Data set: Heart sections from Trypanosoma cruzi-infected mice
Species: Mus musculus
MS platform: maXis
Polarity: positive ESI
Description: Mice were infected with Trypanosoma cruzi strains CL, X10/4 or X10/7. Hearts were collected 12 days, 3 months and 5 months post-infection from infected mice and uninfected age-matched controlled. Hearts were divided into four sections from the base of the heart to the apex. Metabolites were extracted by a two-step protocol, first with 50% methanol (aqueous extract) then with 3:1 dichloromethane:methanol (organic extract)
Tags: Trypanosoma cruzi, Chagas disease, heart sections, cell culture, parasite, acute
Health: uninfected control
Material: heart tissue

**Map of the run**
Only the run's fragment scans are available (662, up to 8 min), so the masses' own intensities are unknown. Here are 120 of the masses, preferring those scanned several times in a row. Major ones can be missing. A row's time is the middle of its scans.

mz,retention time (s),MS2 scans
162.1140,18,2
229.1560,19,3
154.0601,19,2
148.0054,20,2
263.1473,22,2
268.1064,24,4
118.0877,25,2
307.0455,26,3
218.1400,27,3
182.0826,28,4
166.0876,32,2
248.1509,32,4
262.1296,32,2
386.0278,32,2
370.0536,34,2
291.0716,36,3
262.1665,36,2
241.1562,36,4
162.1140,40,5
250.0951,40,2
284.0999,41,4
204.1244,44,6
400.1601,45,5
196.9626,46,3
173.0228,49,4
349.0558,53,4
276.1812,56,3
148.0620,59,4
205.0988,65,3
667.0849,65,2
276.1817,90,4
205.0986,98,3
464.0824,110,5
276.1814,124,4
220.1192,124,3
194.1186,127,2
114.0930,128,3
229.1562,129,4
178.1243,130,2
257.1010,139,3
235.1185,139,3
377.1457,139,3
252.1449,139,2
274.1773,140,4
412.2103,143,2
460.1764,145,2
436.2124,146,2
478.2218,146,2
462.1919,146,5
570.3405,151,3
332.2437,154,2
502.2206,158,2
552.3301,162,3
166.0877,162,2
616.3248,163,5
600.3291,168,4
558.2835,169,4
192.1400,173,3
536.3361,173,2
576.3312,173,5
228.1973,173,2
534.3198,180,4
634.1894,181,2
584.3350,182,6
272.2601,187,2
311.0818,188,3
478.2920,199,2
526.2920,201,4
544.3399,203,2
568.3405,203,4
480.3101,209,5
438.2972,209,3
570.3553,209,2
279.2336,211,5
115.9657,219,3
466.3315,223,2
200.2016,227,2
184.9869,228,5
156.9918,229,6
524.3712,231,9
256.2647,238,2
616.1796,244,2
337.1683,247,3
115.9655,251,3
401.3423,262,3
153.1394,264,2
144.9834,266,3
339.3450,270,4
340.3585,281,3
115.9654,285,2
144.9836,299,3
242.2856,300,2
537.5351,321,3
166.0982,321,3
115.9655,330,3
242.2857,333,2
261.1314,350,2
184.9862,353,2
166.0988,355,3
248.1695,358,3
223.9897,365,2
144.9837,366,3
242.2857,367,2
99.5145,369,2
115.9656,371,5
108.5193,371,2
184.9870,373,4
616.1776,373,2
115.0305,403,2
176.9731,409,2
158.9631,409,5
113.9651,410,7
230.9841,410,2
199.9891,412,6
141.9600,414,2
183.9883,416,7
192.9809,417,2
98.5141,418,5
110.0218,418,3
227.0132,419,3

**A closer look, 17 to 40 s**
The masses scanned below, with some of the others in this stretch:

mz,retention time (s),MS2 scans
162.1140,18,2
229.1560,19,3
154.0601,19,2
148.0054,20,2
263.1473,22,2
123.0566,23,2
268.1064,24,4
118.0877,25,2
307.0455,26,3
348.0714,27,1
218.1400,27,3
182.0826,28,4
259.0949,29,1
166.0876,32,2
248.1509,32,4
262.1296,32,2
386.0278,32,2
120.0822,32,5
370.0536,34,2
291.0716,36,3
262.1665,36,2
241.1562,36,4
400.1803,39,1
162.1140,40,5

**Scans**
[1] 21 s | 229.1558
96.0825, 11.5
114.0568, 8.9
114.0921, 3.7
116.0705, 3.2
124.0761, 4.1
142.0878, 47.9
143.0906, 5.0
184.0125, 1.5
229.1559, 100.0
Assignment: Peaks explained: 142.0878 C7H12NO2+, 96.0825 C6H10N+. [M]+ of C11H21N2O3; best candidate, uncertain: Tmap, CC(C(=O)N1CCCC1C(=O)[O-])[N+](C)(C)C.
Candidates, with the chance of each: Tmap, CC(C(=O)N1CCCC1C(=O)[O-])[N+](C)(C)C as [M]+ (0.68) | C[N+](C)(C)CCC(=O)N1CCCC1C(=O)O as [M]+ (in silico) (0.03) | something else (0.29)

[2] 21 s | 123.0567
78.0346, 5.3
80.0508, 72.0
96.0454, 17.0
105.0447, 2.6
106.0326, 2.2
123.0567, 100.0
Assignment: [M+H]+ of C6H6N2O; best candidate, uncertain: Nicotinamide, NC(=O)c1cccnc1. This scan alone may not settle the call.
Candidates for C6H6N2O [M+H]+, with the chance of each: Nicotinamide, NC(=O)c1cccnc1 (0.57) | something else (0.43)

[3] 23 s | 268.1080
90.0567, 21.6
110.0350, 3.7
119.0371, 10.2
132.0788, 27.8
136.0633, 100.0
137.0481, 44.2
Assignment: Assigned product ions: 137.0481 C5H5N4O+, 132.0788 C4H10N3O2+, 119.0371 C5H3N4+, 90.0567 C3H8NO2+. C10H14N5O4+; most likely C10H13N5O4 as [M+H]+. No structure assigned.
Candidates for C10H13N5O4 [M+H]+, with the chance of each: Adenosine, Nc1ncnc2c1ncn2C1OC(CO)C(O)C1O (0.25) | something else (0.75)

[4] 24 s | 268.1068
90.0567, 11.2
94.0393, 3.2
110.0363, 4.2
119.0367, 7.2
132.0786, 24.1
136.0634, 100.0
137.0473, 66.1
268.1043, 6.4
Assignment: [M+H]+ of C10H13N5O4, probably Adenosine, Nc1ncnc2c1ncn2C1OC(CO)C(O)C1O. Class: Purine nucleosides.
Candidates for C10H13N5O4 [M+H]+, with the chance of each: Adenosine, Nc1ncnc2c1ncn2C1OC(CO)C(O)C1O (0.81) | something else (0.19)

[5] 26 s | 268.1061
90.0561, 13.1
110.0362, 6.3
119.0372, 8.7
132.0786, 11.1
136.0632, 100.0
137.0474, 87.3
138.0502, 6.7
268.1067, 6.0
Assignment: Assigned ions: 137.0474 C5H5N4O+, 132.0786 C4H10N3O2+, 90.0561 C3H8NO2+. [M+H]+ of C10H13N5O4, probably Adenosine, Nc1ncnc2c1ncn2C1OC(CO)C(O)C1O.
Candidates for C10H13N5O4 [M+H]+, with the chance of each: Adenosine, Nc1ncnc2c1ncn2C1OC(CO)C(O)C1O (0.81) | something else (0.19)

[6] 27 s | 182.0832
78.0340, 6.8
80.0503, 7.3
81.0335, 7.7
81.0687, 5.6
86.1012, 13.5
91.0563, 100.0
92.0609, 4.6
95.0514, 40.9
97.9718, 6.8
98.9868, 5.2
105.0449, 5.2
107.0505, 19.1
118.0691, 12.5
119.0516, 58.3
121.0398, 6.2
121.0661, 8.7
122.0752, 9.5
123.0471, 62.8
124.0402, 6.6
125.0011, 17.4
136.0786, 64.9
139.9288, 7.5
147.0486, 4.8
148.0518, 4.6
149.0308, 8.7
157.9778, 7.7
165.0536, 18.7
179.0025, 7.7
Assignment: [M+H]+ of C9H11NO3, probably Tyrosine, NC(Cc1ccc(O)cc1)C(=O)O. This scan alone may not settle the call.
Candidates for C9H11NO3 [M+H]+, with the chance of each: Tyrosine, NC(Cc1ccc(O)cc1)C(=O)O (0.83) | something else (0.17)

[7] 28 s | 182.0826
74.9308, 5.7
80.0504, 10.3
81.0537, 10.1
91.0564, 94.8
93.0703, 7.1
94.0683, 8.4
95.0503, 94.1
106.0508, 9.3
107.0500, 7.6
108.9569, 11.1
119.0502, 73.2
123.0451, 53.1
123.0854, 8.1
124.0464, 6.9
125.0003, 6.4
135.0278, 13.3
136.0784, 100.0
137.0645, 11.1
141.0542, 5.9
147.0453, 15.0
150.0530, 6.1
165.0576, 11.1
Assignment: Assigned ions: 136.0784 C8H10NO+, 91.0564 C7H7+. [M+H]+ of C9H11NO3, probably Tyrosine, NC(Cc1ccc(O)cc1)C(=O)O.
Candidates for C9H11NO3 [M+H]+, with the chance of each: Tyrosine, NC(Cc1ccc(O)cc1)C(=O)O (0.87) | something else (0.13)

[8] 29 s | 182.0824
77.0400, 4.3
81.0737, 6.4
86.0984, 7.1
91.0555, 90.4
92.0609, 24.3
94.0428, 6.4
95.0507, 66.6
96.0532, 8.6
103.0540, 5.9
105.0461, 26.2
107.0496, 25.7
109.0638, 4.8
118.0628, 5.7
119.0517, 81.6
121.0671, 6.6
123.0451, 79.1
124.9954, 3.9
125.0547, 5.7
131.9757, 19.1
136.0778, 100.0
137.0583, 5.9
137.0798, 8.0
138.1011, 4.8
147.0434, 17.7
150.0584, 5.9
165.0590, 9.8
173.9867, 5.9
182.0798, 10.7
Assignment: Fragment formulas: 136.0778 C8H10NO+, 91.0555 C7H7+. [M+H]+ of C9H11NO3, probably Tyrosine, NC(Cc1ccc(O)cc1)C(=O)O.
Candidates for C9H11NO3 [M+H]+, with the chance of each: Tyrosine, NC(Cc1ccc(O)cc1)C(=O)O (0.89) | something else (0.11)

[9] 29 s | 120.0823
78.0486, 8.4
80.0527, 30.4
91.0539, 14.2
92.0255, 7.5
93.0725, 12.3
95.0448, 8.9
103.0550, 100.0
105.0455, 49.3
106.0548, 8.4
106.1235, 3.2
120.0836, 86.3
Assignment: Best ion formula, uncertain: C8H10N+. This scan alone may not settle the call.

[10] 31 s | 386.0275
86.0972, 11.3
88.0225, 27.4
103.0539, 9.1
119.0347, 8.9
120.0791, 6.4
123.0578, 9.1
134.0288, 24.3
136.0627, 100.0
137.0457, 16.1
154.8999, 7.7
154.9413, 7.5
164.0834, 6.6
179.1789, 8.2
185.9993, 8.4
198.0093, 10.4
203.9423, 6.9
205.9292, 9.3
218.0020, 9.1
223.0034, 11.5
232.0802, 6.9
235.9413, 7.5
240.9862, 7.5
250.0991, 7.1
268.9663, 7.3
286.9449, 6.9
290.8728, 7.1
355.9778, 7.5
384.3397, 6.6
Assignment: Tentatively adenosine 5'-monophosphate, Nc1ncnc2c1ncn2C1OC(COP(=O)(O)O)C(O)C1O or a related isomer (C10H14N5O7P, [M+K]+). Another ion of the same compound would help confirm this.

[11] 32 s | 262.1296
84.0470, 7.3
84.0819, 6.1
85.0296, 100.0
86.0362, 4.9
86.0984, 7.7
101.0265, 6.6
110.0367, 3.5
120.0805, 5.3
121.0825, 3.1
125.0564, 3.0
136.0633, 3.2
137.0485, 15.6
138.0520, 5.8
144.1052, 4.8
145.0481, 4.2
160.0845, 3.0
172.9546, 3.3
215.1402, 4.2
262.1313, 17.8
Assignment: C11H20NO6+; most likely C11H19NO6 as [M+H]+. No structure assigned. This scan alone may not settle the call.

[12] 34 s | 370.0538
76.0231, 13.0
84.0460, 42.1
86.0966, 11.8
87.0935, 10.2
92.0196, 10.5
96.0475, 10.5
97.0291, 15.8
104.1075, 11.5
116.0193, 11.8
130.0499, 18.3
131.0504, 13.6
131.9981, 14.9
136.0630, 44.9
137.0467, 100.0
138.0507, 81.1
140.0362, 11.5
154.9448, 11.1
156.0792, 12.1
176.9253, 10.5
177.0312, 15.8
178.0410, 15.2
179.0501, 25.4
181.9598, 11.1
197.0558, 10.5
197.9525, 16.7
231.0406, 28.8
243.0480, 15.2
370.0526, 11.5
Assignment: Comes out with scan 10, and together they fit one molecule, C10H14N5O7P, as [M+K]+ there and [M+Na]+ here. [M+Na]+ of C10H14N5O7P; best candidate, uncertain: adenosine 5'-monophosphate, Nc1ncnc2c1ncn2C1OC(COP(=O)(O)O)C(O)C1O. Another ion of the same compound would help confirm this.

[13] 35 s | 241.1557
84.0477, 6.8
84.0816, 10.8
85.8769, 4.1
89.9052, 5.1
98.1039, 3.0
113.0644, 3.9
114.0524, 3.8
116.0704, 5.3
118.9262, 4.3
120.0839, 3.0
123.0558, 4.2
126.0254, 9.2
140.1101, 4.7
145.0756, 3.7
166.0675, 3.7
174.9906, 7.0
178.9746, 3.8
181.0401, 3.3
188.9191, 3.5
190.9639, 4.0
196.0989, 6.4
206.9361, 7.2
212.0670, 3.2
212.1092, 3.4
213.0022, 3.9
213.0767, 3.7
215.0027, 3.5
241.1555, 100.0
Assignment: Best ion formula, uncertain: C12H21N2O3+. This scan alone may not settle the call.

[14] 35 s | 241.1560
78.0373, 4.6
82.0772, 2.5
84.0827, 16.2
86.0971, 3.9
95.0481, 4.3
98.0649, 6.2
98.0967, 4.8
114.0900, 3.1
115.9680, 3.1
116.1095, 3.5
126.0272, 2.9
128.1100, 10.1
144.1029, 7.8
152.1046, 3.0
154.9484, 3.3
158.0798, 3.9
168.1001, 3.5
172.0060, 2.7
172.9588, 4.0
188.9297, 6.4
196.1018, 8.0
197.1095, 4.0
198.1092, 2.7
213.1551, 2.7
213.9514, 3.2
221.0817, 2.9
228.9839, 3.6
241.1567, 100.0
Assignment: Best ion formula, uncertain: C12H21N2O3+. This scan alone may not settle the call.

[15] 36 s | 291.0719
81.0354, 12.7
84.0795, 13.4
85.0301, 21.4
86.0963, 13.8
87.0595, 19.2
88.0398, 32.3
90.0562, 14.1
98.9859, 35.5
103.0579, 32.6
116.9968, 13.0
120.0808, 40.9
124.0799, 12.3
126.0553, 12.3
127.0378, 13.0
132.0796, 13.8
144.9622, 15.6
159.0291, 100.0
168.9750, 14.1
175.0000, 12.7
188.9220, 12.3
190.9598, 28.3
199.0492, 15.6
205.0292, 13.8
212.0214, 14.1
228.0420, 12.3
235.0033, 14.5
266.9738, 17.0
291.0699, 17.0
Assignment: [M+Na]+ of C10H12N4O5; best candidate, uncertain: Inosine, O=c1nc[nH]c2c1ncn2C1OC(CO)C(O)C1O. This scan alone may not settle the call.
Candidates for C10H12N4O5 [M+Na]+, with the chance of each: Inosine, O=c1nc[nH]c2c1ncn2C1OC(CO)C(O)C1O (0.60) | Allopurinol riboside, OCC1OC(n2ncc3c(O)ncnc32)C(O)C1O (0.03) | something else (0.37)

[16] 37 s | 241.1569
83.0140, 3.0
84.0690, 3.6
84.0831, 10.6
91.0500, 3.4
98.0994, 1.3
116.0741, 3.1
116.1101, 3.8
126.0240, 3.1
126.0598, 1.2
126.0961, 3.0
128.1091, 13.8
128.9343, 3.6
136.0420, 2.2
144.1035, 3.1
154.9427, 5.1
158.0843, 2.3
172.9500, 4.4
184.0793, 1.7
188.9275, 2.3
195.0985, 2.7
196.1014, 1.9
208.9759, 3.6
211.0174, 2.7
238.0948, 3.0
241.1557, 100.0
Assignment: Best ion formula, uncertain: C12H21N2O3+. This scan alone may not settle the call.

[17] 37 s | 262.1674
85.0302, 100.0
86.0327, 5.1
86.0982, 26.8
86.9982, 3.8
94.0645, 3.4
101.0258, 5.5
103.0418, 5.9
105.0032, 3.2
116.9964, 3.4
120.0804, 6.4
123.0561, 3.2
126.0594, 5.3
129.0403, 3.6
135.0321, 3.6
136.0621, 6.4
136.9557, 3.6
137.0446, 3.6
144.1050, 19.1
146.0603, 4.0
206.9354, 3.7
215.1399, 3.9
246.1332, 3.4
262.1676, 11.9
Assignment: Best ion formula, uncertain: C12H24NO5+. This scan alone may not settle the call.

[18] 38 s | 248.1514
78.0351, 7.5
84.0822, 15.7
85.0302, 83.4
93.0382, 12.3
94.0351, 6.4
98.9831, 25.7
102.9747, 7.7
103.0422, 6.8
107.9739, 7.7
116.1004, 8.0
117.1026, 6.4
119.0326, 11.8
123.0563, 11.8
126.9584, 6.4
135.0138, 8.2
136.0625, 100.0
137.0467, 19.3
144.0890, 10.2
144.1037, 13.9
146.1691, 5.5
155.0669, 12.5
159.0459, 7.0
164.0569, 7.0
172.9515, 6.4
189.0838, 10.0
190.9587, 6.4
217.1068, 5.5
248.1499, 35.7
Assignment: Tentatively the lipid CAR 4:0;O (C11H21NO5, [M+H]+). This scan alone may not settle the call.

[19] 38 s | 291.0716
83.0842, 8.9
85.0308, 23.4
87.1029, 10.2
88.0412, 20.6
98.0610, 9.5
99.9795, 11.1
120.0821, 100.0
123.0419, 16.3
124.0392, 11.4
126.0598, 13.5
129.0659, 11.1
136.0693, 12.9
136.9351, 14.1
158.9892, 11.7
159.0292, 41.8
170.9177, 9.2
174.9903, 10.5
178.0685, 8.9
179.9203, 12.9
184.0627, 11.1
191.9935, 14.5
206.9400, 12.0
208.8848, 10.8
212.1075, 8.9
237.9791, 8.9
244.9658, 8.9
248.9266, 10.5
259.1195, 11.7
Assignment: C10H12N4NaO5+; most likely C10H12N4O5 as [M+Na]+. No structure assigned. This scan alone may not settle the call.
Candidates for C10H12N4O5 [M+Na]+, with the chance of each: Inosine, O=c1nc[nH]c2c1ncn2C1OC(CO)C(O)C1O (0.40) | something else (0.60)

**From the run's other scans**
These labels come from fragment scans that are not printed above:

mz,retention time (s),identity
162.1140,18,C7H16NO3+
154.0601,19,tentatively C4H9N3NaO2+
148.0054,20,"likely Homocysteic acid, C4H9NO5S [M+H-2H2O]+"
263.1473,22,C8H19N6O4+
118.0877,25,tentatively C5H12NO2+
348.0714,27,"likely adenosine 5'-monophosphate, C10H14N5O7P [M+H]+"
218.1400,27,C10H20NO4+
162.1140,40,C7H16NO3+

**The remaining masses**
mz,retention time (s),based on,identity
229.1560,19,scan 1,"tentatively Tmap, C11H21N2O3 [M]+"
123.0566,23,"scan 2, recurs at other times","tentatively Nicotinamide, C6H6N2O [M+H]+ (perhaps background, or a peak's tail)"
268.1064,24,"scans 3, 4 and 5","likely Adenosine, C10H13N5O4 [M+H]+"
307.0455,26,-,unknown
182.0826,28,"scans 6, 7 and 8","likely Tyrosine, C9H11NO3 [M+H]+"
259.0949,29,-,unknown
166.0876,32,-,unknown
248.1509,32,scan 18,"tentatively CAR 4:0;O, C11H21NO5 [M+H]+"
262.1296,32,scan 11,probably C11H19NO6 [M+H]+
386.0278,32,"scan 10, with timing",probably [M+K]+ of the molecule that gives 370.0536 (tentatively adenosine 5'-monophosphate)
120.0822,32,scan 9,tentatively C8H10N+
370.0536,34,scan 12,"tentatively adenosine 5'-monophosphate, C10H14N5O7P [M+Na]+"
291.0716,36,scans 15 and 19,"tentatively Inosine, C10H12N4O5 [M+Na]+"
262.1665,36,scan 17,tentatively C12H24NO5+
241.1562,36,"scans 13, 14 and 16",tentatively C12H21N2O3+
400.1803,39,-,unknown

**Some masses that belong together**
- At 34 s, 2 masses probably come from one molecule, tentatively adenosine 5'-monophosphate (C10H14N5O7P): 370.0536 [M+Na]+ and 386.0278 [M+K]+.